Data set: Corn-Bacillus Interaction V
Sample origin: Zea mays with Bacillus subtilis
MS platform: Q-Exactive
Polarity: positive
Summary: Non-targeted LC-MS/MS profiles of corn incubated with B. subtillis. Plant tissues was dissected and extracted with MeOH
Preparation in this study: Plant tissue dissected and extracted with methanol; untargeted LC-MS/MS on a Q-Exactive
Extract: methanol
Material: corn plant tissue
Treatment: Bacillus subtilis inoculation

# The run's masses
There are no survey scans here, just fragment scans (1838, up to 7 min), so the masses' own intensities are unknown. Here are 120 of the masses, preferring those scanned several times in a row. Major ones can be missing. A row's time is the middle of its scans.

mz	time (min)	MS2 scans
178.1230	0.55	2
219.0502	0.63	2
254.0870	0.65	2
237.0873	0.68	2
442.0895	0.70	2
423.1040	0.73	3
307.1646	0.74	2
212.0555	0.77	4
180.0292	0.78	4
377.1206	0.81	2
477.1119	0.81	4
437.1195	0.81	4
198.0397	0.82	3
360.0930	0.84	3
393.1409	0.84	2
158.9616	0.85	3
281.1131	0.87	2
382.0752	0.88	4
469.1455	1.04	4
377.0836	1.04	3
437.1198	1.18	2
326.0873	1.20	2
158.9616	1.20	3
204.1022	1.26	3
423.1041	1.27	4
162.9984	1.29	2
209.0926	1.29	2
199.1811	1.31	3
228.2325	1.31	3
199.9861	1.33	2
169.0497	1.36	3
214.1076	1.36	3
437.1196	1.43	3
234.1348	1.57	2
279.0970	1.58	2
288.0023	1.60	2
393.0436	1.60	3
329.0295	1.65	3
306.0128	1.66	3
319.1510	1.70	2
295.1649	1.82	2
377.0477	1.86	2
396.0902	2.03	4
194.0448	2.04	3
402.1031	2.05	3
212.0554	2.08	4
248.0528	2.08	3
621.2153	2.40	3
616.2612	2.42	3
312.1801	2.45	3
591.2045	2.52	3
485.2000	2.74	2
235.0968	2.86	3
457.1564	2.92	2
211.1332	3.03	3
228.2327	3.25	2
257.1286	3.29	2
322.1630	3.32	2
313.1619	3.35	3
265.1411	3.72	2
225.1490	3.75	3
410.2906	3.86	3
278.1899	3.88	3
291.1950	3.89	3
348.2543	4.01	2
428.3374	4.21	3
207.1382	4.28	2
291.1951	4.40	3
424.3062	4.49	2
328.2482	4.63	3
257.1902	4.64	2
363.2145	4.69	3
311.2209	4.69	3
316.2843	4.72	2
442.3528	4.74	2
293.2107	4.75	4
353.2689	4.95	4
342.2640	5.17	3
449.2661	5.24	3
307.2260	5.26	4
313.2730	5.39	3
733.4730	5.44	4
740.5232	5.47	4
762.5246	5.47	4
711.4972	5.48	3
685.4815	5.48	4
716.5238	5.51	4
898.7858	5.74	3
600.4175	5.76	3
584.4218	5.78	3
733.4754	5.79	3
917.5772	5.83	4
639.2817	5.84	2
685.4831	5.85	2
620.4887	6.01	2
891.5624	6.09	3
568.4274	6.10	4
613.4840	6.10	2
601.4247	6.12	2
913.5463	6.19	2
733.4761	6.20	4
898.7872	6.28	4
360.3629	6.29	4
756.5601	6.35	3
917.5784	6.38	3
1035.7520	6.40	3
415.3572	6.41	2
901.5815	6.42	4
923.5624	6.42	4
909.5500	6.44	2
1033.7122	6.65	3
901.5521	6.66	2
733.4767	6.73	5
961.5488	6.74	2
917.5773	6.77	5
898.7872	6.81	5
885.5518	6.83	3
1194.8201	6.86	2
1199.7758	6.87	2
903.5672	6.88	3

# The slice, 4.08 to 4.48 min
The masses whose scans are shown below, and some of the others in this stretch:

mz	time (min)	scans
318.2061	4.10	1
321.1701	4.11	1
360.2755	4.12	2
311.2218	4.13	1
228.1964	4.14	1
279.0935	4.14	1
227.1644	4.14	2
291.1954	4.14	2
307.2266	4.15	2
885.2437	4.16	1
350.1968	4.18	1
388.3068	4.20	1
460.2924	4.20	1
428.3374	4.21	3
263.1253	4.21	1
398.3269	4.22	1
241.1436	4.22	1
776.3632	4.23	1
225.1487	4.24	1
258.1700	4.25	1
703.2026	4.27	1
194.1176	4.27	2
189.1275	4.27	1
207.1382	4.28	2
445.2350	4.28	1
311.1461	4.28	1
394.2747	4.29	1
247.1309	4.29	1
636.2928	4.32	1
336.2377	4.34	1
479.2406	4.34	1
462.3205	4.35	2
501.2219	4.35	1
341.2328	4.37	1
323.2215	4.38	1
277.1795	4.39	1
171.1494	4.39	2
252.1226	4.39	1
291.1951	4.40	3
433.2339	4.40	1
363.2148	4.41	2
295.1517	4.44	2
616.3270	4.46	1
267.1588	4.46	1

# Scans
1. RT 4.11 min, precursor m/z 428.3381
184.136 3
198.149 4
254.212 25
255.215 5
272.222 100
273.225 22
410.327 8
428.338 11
Tentative composition C24H46NO5+. A better scan would help confirm this. Estimated probability 0.82.
Assigned peaks:
- m/z 428.338 C24H46NO5+ (precursor)
- m/z 410.327 C24H44NO4+ (loss of H2O)
- m/z 272.222 C15H30NO3+
- m/z 254.212 C15H28NO2+

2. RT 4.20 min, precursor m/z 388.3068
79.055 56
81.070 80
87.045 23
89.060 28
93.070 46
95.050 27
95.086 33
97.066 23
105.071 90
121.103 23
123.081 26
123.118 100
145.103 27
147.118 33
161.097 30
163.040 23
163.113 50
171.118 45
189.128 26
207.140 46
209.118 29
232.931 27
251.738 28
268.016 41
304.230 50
Composition C21H42NO5+; not identified further. A better scan would help confirm this. Estimated probability 0.91.
Assigned peaks:
- m/z 209.118 C12H17O3+
- m/z 189.128 C13H17O+
- m/z 147.118 C11H15+
- m/z 123.118 C9H15+
- m/z 123.081 C8H11O+
- m/z 105.071 C8H9+
- m/z 97.066 C6H9O+
- m/z 95.086 C7H11+
- m/z 95.050 C6H7O+
- m/z 93.070 C7H9+
- m/z 87.045 C4H7O2+
- m/z 81.070 C6H9+
- m/z 79.055 C6H7+

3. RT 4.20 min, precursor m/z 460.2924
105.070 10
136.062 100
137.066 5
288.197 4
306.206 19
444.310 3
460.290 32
By mass alone: 136.062 C5H6N5+, 105.070 C8H9+. Often a marker: 136.062 (protonated adenine); isomers are possible. Formula candidates: C24H38N5O4+ 0.18. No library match.

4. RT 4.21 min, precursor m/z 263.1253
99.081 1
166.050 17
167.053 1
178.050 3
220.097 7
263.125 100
Composition C13H20NaO4+; not identified further. This ion alone may not settle the call.

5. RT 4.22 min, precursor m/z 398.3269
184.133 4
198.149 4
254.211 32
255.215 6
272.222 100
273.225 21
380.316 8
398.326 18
Tentative composition C23H44NO4+. Estimated probability 0.86.
Assigned peaks:
- m/z 398.326 C23H44NO4+ (precursor)
- m/z 380.316 C23H42NO3+ (loss of H2O)
- m/z 272.222 C15H30NO3+
- m/z 254.211 C15H28NO2+
- m/z 198.149 C11H20NO2+

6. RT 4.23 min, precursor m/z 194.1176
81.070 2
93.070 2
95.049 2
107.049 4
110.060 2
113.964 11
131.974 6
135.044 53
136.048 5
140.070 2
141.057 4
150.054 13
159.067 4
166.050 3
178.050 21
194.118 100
Tentative composition C11H16NO2+. Estimated probability 0.79.
Assigned peaks:
- m/z 194.118 C11H16NO2+ (precursor)
- m/z 135.044 C8H7O2+ (loss of C3H9N)
- m/z 107.049 C7H7O+ (loss of C4H9NO)
- m/z 93.070 C7H9+
- m/z 81.070 C6H9+

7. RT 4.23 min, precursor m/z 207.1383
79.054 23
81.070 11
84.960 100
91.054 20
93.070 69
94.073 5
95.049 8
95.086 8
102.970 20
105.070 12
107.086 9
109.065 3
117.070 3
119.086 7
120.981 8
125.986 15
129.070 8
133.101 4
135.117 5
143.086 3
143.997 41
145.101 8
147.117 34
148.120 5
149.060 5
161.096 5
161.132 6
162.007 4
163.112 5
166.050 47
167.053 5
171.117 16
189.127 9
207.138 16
Composition C13H19O2+; not identified further. Much of the strong signal is not assigned to this ion.

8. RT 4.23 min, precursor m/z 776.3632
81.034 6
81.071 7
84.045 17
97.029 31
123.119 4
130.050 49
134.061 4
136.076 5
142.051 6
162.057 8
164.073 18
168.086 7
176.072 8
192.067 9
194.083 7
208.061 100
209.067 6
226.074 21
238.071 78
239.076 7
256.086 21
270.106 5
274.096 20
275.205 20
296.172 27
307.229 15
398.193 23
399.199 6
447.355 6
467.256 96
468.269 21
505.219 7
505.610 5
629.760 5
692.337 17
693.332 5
By mass alone: 142.051 C6H8NO3+, 136.076 C8H10NO+, 130.050 C5H8NO3+, 84.045 C4H6NO+, 81.034 C5H5O+. Often a marker: 84.045 (glutamate or glutamine fragment); isomers are possible. Formula: undetermined. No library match.

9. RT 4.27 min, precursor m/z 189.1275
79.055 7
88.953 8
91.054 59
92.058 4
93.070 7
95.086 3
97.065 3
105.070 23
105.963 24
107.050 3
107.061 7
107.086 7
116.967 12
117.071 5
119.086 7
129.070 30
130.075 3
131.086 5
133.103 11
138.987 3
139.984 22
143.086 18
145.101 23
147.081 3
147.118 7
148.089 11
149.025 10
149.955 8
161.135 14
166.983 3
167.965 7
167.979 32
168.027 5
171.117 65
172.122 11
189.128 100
Composition C13H17O+; not identified further. Estimated probability 0.99.
Assigned peaks:
- m/z 189.128 C13H17O+ (precursor)
- m/z 171.117 C13H15+ (loss of H2O)
- m/z 148.089 C10H12O+•
- m/z 147.081 C10H11O+ (loss of C3H6)
- m/z 145.101 C11H13+ (loss of C2H4O)
- m/z 143.086 C11H11+ (loss of C2H6O)
- m/z 131.086 C10H11+ (loss of C3H6O)
- m/z 129.070 C10H9+ (loss of C3H8O)
- m/z 119.086 C9H11+ (loss of C4H6O)
- m/z 117.071 C9H9+ (loss of C4H8O)
- m/z 107.086 C8H11+ (loss of C5H6O)
- m/z 107.050 C7H7O+ (loss of C6H10)
- m/z 105.070 C8H9+ (loss of C5H8O)
- m/z 97.065 C6H9O+ (loss of C7H8)
- m/z 95.086 C7H11+ (loss of C6H6O)
- m/z 93.070 C7H9+ (loss of C6H8O)
- m/z 91.054 C7H7+ (loss of C6H10O)
- m/z 79.055 C6H7+

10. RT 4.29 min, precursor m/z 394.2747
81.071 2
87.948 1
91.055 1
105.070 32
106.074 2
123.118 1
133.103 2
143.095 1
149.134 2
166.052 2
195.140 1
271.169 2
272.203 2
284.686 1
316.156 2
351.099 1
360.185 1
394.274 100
Tentative composition C26H36NO2+. Estimated probability 0.67.
Assigned peaks:
- m/z 394.274 C26H36NO2+ (precursor)
- m/z 271.169 C18H23O2+
- m/z 105.070 C8H9+
- m/z 91.055 C7H7+
- m/z 81.071 C6H9+

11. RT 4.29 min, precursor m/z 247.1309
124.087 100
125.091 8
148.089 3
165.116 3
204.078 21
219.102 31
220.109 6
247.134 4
Composition C13H20NaO3+; not identified further. This ion alone may not settle the call.

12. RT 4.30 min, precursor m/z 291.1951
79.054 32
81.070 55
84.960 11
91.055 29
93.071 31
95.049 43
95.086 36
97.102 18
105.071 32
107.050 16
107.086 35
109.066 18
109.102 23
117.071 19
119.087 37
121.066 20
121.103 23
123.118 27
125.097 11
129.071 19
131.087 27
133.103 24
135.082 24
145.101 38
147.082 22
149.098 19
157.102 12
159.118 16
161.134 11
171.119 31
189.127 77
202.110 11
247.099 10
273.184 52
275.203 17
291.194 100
Composition C18H27O3+; not identified further. Estimated probability 1.00.
Assigned peaks:
- m/z 291.194 C18H27O3+ (precursor)
- m/z 273.184 C18H25O2+ (loss of H2O)
- m/z 189.127 C13H17O+
- m/z 159.118 C12H15+
- m/z 145.101 C11H13+
- m/z 117.071 C9H9+
- m/z 109.102 C8H13+
- m/z 109.066 C7H9O+
- m/z 107.086 C8H11+
- m/z 107.050 C7H7O+
- m/z 105.071 C8H9+
- m/z 97.102 C7H13+
- m/z 95.086 C7H11+
- m/z 95.049 C6H7O+
- m/z 93.071 C7H9+
- m/z 91.055 C7H7+
- m/z 81.070 C6H9+
- m/z 79.054 C6H7+

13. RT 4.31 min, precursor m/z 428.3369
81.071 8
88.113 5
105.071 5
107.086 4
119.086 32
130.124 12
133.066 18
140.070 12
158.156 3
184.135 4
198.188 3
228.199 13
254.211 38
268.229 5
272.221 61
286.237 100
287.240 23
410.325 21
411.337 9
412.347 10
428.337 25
Tentative composition C24H46NO5+. Estimated probability 0.51.
Assigned peaks:
- m/z 428.337 C24H46NO5+ (precursor)
- m/z 410.325 C24H44NO4+ (loss of H2O)
- m/z 286.237 C16H32NO3+
- m/z 272.221 C15H30NO3+
- m/z 254.211 C15H28NO2+
- m/z 140.070 C7H10NO2+
- m/z 119.086 C9H11+
- m/z 105.071 C8H9+
- m/z 88.113 C5H14N+
- m/z 81.071 C6H9+

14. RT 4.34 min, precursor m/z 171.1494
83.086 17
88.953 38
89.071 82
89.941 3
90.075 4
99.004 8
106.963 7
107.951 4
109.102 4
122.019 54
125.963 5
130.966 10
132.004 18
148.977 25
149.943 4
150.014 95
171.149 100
Tentative composition C9H19N2O+. The call may need more than this one scan. Much of the strong signal is not assigned to this ion.

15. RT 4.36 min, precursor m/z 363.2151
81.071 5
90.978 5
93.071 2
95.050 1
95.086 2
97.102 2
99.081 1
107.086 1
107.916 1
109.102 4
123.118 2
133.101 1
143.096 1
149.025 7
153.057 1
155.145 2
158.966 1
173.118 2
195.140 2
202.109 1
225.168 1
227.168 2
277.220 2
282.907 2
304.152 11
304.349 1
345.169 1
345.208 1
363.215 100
By mass alone: 133.101 C10H13+, 107.086 C8H11+, 97.102 C7H13+, 95.086 C7H11+, 93.071 C7H9+. Formula: undetermined. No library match.

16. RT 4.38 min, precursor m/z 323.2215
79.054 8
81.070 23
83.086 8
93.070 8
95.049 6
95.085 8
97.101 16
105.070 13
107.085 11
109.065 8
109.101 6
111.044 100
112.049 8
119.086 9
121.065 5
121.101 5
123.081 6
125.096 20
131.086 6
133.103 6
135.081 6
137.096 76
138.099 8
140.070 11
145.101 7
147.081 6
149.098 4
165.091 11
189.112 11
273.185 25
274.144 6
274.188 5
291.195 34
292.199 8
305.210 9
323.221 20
Composition C19H31O4+; not identified further. Estimated probability 0.98.
Assigned peaks:
- m/z 323.221 C19H31O4+ (precursor)
- m/z 305.210 C19H29O3+ (loss of H2O)
- m/z 291.195 C18H27O3+ (loss of CH4O)
- m/z 273.185 C18H25O2+
- m/z 189.112 C9H17O4+
- m/z 165.091 C10H13O2+
- m/z 147.081 C10H11O+
- m/z 145.101 C11H13+
- m/z 137.096 C9H13O+
- m/z 135.081 C9H11O+
- m/z 131.086 C10H11+
- m/z 125.096 C8H13O+
- m/z 123.081 C8H11O+
- m/z 121.101 C9H13+
- m/z 121.065 C8H9O+
- m/z 119.086 C9H11+
- m/z 111.044 C6H7O2+
- m/z 109.101 C8H13+
- m/z 109.065 C7H9O+
- m/z 107.085 C8H11+
- m/z 105.070 C8H9+
- m/z 97.101 C7H13+
- m/z 95.085 C7H11+
- m/z 95.049 C6H7O+
- m/z 93.070 C7H9+
- m/z 83.086 C6H11+
- m/z 81.070 C6H9+
- m/z 79.054 C6H7+

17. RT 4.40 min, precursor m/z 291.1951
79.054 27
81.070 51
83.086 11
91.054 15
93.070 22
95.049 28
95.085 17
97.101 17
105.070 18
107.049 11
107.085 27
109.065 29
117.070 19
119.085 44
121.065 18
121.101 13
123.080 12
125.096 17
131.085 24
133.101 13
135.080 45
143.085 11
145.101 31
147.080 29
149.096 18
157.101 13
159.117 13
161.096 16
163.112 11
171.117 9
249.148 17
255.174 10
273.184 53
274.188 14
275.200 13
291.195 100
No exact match. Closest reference: FA 18:2;O3 ([M+H-2H2O]+ 293.2111), shifted by -2.0157 (-H2). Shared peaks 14, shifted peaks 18. That gives C18H27O3+. The scaffold is a hypothesis.
Assigned peaks:
- m/z 291.195 C18H27O3+ (precursor)
- m/z 273.184 C18H25O2+ (loss of H2O)
- m/z 255.174 C18H23O+ (loss of 2 H2O)
- m/z 171.117 C13H15+
- m/z 163.112 C11H15O+
- m/z 161.096 C11H13O+
- m/z 159.117 C12H15+
- m/z 157.101 C12H13+
- m/z 149.096 C10H13O+
- m/z 147.080 C10H11O+
- m/z 145.101 C11H13+
- m/z 143.085 C11H11+
- m/z 135.080 C9H11O+
- m/z 133.101 C10H13+
- m/z 131.085 C10H11+
- m/z 125.096 C8H13O+
- m/z 123.080 C8H11O+
- m/z 121.101 C9H13+
- m/z 121.065 C8H9O+
- m/z 119.085 C9H11+
- m/z 117.070 C9H9+
- m/z 109.065 C7H9O+
- m/z 107.085 C8H11+
- m/z 107.049 C7H7O+
- m/z 105.070 C8H9+
- m/z 97.101 C7H13+
- m/z 95.085 C7H11+
- m/z 95.049 C6H7O+
- m/z 93.070 C7H9+
- m/z 91.054 C7H7+
- m/z 83.086 C6H11+
- m/z 81.070 C6H9+
- m/z 79.054 C6H7+

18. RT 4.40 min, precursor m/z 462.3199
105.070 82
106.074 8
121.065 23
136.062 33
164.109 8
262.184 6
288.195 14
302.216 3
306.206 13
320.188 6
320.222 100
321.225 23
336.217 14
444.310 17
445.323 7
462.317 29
Tentative composition C27H44NO5+. Estimated probability 0.63.
Assigned peaks:
- m/z 462.317 C27H44NO5+ (precursor)
- m/z 444.310 C27H42NO4+ (loss of H2O)
- m/z 336.217 C19H30NO4+
- m/z 320.222 C19H30NO3+
- m/z 306.206 C18H28NO3+
- m/z 288.195 C18H26NO2+
- m/z 121.065 C8H9O+
- m/z 105.070 C8H9+

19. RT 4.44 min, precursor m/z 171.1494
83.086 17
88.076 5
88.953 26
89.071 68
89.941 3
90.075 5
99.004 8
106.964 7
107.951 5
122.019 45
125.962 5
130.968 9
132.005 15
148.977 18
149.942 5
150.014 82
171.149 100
Tentative composition C9H19N2O+. The call may need more than this one scan. Much of the strong signal is not assigned to this ion.

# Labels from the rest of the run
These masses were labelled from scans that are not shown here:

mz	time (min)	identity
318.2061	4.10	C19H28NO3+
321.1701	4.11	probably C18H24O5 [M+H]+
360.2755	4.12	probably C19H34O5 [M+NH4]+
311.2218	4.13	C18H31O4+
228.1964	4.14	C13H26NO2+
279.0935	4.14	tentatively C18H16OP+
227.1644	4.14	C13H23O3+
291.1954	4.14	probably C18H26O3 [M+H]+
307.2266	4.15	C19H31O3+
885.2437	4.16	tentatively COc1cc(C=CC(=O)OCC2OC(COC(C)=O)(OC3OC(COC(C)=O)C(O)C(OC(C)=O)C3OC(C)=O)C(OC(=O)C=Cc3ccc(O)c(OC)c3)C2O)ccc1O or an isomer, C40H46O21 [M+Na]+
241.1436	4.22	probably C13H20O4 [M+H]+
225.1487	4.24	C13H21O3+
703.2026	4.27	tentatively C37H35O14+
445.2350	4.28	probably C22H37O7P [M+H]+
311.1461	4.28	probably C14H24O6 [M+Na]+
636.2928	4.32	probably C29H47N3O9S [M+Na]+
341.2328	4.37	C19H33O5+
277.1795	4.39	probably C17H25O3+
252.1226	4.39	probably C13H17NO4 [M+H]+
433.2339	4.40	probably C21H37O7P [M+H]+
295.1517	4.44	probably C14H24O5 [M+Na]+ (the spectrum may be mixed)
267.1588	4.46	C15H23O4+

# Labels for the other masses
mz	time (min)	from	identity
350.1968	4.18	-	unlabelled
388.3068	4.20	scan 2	probably C21H42NO5+
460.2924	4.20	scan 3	unlabelled
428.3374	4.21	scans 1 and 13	tentatively C24H46NO5+
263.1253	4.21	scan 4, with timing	probably [M+Na]+ of the molecule that gives 241.1436 (C13H20O4)
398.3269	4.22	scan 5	tentatively C23H44NO4+
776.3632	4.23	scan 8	unlabelled
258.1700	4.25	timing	probably [M+NH4]+ of the molecule that gives 241.1436 (C13H20O4)
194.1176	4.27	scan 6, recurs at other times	tentatively C11H16NO2+ (perhaps background, or a peak's tail)
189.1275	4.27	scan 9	C13H17O+
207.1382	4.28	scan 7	probably C13H19O2+ (the spectrum may be mixed)
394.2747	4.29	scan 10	tentatively C26H36NO2+
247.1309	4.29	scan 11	probably C13H20NaO3+
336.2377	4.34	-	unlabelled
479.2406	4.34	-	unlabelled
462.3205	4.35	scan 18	tentatively C27H44NO5+
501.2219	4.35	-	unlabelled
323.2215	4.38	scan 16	C19H31O4+
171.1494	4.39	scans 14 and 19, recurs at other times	tentatively C9H19N2O+ (the spectrum may be mixed) (perhaps background, or a peak's tail)
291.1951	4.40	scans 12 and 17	C18H27O3+
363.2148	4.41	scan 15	unlabelled
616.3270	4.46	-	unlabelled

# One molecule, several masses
- At 4.22 min, 3 masses probably come from one molecule, C13H20O4: 241.1436 [M+H]+, 263.1253 [M+Na]+ and 258.1700 [M+NH4]+.